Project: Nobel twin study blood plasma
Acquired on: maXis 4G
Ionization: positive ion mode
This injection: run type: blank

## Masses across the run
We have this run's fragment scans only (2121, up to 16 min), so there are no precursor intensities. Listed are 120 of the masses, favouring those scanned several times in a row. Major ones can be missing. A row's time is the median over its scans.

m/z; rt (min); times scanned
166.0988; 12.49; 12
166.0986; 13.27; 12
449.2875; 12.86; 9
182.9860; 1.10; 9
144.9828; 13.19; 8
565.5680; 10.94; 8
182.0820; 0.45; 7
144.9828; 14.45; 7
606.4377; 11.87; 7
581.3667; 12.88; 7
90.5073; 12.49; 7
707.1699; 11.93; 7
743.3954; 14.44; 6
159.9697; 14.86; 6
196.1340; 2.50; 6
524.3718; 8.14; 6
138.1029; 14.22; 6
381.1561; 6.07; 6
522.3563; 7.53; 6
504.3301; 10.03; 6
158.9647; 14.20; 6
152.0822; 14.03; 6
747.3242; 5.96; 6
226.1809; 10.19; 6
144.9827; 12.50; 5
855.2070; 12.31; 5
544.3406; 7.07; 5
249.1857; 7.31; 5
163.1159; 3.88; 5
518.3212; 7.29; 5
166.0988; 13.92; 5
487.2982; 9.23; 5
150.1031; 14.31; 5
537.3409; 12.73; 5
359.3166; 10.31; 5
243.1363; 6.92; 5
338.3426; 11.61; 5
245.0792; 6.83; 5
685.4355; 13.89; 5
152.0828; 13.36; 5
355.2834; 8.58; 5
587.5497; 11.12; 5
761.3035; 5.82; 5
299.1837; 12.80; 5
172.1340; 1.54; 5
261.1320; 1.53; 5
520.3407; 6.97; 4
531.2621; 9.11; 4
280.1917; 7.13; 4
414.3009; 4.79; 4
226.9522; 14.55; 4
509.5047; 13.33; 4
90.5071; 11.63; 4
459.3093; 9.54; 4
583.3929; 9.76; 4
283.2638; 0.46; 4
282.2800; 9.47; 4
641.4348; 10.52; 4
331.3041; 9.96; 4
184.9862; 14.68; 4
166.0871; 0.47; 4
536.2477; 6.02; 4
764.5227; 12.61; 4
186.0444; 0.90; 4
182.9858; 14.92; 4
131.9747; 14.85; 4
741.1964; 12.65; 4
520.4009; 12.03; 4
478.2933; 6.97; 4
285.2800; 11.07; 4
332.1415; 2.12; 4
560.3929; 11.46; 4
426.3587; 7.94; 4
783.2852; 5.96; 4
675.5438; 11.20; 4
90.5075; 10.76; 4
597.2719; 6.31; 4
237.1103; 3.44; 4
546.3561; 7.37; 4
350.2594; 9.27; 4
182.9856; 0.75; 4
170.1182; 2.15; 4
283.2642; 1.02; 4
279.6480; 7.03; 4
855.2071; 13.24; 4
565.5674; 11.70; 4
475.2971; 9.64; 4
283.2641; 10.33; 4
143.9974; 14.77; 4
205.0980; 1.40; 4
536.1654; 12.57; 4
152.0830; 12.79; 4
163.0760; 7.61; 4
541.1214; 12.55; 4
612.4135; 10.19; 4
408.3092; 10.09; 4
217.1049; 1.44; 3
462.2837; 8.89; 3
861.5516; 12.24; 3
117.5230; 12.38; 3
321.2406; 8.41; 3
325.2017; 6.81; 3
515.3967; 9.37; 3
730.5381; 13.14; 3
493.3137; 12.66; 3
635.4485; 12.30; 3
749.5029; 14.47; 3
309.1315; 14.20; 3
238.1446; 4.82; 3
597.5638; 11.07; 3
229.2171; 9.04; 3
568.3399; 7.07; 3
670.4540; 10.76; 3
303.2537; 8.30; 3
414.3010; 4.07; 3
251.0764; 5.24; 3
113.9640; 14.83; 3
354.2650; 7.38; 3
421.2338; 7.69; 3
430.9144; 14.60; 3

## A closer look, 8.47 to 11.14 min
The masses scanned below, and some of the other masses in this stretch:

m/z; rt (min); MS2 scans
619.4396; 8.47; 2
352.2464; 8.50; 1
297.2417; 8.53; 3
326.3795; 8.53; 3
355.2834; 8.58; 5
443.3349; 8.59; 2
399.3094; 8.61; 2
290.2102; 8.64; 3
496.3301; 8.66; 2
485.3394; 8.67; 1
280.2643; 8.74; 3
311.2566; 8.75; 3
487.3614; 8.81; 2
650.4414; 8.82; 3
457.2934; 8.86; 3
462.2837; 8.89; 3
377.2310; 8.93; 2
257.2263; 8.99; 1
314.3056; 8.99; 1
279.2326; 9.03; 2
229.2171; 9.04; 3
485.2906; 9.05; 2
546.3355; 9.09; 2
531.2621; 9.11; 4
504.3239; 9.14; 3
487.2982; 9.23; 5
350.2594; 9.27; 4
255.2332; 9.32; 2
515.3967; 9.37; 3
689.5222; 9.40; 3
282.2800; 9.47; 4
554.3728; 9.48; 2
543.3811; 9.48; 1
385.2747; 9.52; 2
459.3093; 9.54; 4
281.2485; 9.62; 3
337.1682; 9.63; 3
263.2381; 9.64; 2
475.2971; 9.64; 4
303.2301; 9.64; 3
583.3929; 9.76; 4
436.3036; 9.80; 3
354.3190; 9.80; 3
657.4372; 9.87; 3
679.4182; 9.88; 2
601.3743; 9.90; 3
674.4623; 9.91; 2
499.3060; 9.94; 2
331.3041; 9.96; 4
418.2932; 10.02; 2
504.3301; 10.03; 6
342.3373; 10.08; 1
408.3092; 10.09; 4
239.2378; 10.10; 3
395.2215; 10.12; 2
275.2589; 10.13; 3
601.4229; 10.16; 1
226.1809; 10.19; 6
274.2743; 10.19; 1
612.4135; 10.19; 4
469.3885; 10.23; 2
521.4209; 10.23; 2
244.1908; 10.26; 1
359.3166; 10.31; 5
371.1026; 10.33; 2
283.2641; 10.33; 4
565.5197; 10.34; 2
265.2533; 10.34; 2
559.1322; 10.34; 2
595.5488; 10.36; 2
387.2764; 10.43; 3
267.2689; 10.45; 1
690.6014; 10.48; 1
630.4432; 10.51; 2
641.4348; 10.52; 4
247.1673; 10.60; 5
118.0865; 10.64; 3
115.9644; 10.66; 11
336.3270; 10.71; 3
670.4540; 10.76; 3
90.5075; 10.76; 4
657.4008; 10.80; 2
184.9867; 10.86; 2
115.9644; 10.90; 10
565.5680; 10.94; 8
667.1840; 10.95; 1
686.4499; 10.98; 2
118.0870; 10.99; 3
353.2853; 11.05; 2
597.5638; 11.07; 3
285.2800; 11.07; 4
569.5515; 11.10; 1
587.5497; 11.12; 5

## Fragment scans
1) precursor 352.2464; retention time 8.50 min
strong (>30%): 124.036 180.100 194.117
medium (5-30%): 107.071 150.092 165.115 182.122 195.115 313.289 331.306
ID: By mass alone: 150.092 C9H12NO+, 107.071 C4H11O3+.

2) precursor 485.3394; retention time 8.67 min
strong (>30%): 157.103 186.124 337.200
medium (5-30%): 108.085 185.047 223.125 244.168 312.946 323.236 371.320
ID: Unassigned.

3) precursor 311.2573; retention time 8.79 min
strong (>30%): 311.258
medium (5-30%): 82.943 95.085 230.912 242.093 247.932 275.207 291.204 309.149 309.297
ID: By mass alone: 95.085 C7H11+.

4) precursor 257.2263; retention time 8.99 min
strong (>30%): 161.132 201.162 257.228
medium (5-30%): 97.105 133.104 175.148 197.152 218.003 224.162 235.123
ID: Ion formula C19H29+; adduct and structure open. Possibly formed in the source. Much of the strong signal is not assigned to this ion.

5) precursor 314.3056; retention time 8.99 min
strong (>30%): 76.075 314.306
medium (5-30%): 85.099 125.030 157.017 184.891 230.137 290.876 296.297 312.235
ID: C19H40NO2+; most likely C19H39NO2 as [M+H]+. No structure assigned.

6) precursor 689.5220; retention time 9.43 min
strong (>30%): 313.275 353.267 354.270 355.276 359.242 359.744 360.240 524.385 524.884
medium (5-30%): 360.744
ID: Candidate ion formulas, none certain: C37H74N2O7P+ 0.16.

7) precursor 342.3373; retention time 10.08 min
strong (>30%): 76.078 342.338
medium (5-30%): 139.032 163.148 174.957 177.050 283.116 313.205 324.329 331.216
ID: Best ion formula, uncertain: C21H44NO2+.

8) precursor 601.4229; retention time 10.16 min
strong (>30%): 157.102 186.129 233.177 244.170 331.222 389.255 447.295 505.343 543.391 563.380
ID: By mass alone: 157.102 C12H13+.

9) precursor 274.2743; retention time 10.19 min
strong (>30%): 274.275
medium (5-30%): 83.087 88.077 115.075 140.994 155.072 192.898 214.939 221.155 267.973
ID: Best ion formula, uncertain: C16H36NO2+.

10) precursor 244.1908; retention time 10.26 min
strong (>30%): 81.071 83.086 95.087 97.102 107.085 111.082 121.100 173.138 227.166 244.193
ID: Ion formula C13H26NO3+; adduct and structure open.

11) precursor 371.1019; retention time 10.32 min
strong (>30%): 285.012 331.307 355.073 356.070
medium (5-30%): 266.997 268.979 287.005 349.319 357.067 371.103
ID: No confident match or formula.

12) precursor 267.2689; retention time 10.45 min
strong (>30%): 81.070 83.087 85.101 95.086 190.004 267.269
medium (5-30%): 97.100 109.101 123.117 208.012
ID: Ion formula C18H35O+; adduct and structure open. Estimated probability 1.00.
Assigned peaks:
- 81.070 = C6H9+
- 83.087 = C6H11+
- 85.101 = C6H13+
- 95.086 = C7H11+
- 123.117 = C9H15+
- 267.269 = precursor

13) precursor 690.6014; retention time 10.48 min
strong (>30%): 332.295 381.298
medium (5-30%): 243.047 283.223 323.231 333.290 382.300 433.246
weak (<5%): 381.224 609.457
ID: Best ion formula, uncertain: C43H80NO5+.

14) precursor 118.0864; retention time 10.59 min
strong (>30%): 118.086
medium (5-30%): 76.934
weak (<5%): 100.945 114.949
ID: Ion formula C5H12NO2+; adduct and structure open.

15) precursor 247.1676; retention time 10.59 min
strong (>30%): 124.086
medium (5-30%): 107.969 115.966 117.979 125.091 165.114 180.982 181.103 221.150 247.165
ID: Best ion formula, uncertain: C12H19N6+. This scan alone may not settle the call.

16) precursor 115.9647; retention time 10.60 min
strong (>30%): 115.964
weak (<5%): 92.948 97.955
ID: Reads as inorganic or metal-containing ion. This scan alone may not settle the call. Estimated probability 0.75.

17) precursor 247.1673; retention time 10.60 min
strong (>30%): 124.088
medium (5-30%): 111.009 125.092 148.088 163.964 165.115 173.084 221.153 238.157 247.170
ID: Best ion formula, uncertain: C12H19N6+. This scan alone may not settle the call. Estimated probability 0.85.
Assigned peaks:
- 124.088 = C6H10N3+
- 148.088 = C8H10N3+ loss of C4H9N3
- 165.115 = C8H13N4+ loss of C4H6N2
- 247.170 = precursor

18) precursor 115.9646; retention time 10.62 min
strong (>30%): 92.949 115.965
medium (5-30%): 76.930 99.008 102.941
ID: Reads as inorganic or metal-containing ion. Estimated probability 0.65.

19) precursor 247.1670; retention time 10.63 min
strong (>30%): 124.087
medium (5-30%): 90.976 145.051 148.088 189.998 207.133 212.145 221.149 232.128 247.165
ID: Best ion formula, uncertain: C12H19N6+. This scan alone may not settle the call. Estimated probability 0.83.
Assigned peaks:
- 124.087 = C6H10N3+
- 145.051 = C7H5N4+
- 148.088 = C8H10N3+ loss of C4H9N3
- 247.165 = precursor

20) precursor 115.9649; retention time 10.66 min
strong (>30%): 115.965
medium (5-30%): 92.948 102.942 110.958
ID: Reads as inorganic or metal-containing ion. This scan alone may not settle the call. Estimated probability 0.77.

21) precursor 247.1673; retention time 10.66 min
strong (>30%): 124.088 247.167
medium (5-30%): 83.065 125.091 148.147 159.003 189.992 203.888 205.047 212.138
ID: Best ion formula, uncertain: C12H19N6+. Estimated probability 0.55.
Assigned peaks:
- 124.088 = C6H10N3+
- 247.167 = precursor

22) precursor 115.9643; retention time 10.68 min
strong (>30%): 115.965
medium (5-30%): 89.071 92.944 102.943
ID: Reads as inorganic or metal-containing ion. This scan alone may not settle the call. Estimated probability 0.77.

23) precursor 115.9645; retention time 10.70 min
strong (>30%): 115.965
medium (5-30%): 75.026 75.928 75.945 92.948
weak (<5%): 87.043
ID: Reads as inorganic or metal-containing ion. Estimated probability 0.65.

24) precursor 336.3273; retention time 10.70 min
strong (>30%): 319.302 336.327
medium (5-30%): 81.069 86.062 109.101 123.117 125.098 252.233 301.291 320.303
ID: Best ion formula, uncertain: C22H42NO+. Estimated probability 0.80.
Assigned peaks:
- 109.101 = C8H13+
- 123.117 = C9H15+
- 252.233 = C16H30NO+ loss of C6H12
- 301.291 = C22H37+ loss of H2O + NH3
- 319.302 = C22H39O+ loss of NH3
- 336.327 = precursor

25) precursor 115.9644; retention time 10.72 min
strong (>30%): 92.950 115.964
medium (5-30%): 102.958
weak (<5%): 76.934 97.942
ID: Reads as inorganic or metal-containing ion. Estimated probability 0.65.

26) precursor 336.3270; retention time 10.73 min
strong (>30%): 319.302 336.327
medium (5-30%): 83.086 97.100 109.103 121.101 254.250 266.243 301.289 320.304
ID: Best ion formula, uncertain: C22H42NO+. Estimated probability 0.80.
Assigned peaks:
- 83.086 = C6H11+
- 121.101 = C9H13+
- 301.289 = C22H37+ loss of H2O + NH3
- 319.302 = C22H39O+ loss of NH3
- 336.327 = precursor

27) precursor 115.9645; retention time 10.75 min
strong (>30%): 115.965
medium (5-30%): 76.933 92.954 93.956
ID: Reads as inorganic or metal-containing ion. This scan alone may not settle the call. Estimated probability 0.75.

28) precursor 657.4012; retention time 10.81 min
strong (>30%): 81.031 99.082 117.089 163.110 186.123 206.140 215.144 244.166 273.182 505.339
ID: Unknown.

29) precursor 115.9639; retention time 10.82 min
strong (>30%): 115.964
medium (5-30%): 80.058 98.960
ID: Reads as inorganic or metal-containing ion. This scan alone may not settle the call. Estimated probability 0.78.

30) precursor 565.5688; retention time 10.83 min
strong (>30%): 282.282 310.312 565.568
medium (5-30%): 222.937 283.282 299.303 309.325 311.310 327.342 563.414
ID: Best ion formula, uncertain: C36H73N2O2+. This scan alone may not settle the call.

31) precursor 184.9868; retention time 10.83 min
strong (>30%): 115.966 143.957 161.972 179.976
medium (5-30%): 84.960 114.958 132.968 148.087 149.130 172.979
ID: Reads as inorganic or metal-containing ion. Estimated probability 0.80.

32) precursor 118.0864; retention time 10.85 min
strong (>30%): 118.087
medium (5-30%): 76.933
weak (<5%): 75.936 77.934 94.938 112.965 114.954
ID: Best ion formula, uncertain: C5H12NO2+. This scan alone may not settle the call.

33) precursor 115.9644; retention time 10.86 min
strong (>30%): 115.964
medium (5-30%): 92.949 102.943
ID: Reads as inorganic or metal-containing ion. This scan alone may not settle the call. Estimated probability 0.76.

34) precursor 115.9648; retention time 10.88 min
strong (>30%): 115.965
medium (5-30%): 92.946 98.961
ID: Reads as inorganic or metal-containing ion. This scan alone may not settle the call. Estimated probability 0.77.

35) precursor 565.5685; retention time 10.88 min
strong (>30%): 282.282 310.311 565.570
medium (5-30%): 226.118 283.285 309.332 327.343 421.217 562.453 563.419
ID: Best ion formula, uncertain: C36H73N2O2+.

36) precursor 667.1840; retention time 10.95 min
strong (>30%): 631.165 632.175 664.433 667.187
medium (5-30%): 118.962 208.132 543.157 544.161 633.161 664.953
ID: Best ion formula, uncertain: C28H36NaO17+.

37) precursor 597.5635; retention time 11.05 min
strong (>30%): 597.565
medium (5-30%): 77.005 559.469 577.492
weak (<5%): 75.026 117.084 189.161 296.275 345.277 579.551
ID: Unknown.

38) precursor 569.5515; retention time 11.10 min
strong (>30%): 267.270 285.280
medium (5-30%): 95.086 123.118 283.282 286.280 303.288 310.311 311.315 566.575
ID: Ion formula C36H73O4+; adduct and structure open. Estimated probability 0.97.
Assigned peaks:
- 95.086 = C7H11+
- 123.118 = C9H15+
- 267.270 = C18H35O+
- 285.280 = C18H37O2+

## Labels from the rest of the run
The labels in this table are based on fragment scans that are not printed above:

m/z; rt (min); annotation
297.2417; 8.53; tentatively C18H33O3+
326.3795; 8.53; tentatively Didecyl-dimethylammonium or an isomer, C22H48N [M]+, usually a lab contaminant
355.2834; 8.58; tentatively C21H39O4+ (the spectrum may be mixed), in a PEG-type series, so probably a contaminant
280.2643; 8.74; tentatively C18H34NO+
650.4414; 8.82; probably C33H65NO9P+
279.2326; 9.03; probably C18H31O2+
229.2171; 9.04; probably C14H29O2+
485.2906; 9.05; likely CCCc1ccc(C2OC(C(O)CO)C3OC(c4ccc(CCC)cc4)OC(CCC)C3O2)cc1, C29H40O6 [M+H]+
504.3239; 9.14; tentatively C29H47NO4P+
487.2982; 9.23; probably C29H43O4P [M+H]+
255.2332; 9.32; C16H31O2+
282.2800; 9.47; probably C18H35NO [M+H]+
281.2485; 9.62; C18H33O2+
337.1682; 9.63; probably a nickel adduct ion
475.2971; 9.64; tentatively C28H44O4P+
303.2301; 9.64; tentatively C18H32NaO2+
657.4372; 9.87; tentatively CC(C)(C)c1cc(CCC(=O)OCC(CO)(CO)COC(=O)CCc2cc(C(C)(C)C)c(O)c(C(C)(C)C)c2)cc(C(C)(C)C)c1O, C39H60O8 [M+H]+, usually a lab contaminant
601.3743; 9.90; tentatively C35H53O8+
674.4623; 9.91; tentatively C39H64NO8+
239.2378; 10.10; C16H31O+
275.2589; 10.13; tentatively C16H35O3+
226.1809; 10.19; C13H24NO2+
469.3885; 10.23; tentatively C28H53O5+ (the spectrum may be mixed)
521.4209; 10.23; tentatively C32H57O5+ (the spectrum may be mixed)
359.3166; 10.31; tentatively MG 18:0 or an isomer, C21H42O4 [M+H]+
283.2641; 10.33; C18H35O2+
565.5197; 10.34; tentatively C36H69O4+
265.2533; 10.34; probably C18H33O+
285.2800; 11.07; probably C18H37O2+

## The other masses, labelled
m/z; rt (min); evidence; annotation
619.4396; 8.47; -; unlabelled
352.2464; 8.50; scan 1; unlabelled
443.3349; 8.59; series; likely an ethoxylated polymer, in a series with steps of C2H4O
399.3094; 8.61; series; likely an ethoxylated polymer, in a series with steps of C2H4O
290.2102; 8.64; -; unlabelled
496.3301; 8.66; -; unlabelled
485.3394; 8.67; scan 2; unlabelled
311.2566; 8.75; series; likely an ethoxylated polymer, in a series with steps of C2H4O
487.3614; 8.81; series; likely an ethoxylated polymer, in a series with steps of C2H4O
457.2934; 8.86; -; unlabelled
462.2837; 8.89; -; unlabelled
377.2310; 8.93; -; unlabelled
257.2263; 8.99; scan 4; probably C19H29+ (the spectrum may be mixed)
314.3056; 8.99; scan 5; probably C19H39NO2 [M+H]+
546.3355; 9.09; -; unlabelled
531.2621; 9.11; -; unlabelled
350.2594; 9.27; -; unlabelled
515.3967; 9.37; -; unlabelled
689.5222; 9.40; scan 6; unlabelled
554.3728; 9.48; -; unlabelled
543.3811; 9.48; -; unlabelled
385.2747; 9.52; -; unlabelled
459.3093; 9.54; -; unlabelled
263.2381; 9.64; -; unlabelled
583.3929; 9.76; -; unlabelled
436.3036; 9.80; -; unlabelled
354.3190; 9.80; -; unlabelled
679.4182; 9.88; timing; probably [M+Na]+ of the molecule that gives 657.4372 (C39H60O8), usually a lab contaminant
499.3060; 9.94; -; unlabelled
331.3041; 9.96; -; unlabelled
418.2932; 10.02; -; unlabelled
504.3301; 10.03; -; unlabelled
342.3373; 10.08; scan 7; tentatively C21H44NO2+
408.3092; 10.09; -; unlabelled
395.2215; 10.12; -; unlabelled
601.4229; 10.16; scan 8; unlabelled
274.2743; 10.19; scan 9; tentatively C16H36NO2+
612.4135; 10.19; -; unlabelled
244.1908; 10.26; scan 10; probably C13H26NO3+
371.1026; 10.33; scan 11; unlabelled
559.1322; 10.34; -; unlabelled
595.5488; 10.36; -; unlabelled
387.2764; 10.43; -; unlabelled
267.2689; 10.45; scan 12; C18H35O+
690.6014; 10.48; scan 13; tentatively C43H80NO5+
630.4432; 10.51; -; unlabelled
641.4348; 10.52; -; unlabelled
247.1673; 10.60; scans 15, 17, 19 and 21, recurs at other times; tentatively C12H19N6+ (perhaps background, or a peak's tail)
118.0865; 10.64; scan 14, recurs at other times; probably C5H12NO2+ (perhaps background, or a peak's tail)
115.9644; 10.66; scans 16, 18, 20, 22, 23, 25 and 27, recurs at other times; probably an inorganic or metal-containing ion (perhaps background, or a peak's tail)
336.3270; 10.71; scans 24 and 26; tentatively C22H42NO+
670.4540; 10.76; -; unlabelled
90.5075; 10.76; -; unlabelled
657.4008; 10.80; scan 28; unlabelled
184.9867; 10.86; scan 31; probably an inorganic or metal-containing ion
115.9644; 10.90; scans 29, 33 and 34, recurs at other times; probably an inorganic or metal-containing ion (perhaps background, or a peak's tail)
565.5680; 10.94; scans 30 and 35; tentatively C36H73N2O2+
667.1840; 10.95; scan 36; tentatively C28H36NaO17+
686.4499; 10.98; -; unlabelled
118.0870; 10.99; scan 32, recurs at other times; tentatively C5H12NO2+ (perhaps background, or a peak's tail)
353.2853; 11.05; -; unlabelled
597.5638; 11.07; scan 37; unlabelled
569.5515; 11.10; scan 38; C36H73O4+
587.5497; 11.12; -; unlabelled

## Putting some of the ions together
- At 9.87 min, 2 masses probably come from one molecule, tentatively CC(C)(C)c1cc(CCC(=O)OCC(CO)(CO)COC(=O)CCc2cc(C(C)(C)C)c(O)c(C(C)(C)C)c2)cc(C(C)(C)C)c1O (C39H60O8), usually a lab contaminant: 657.4372 [M+H]+ and 679.4182 [M+Na]+.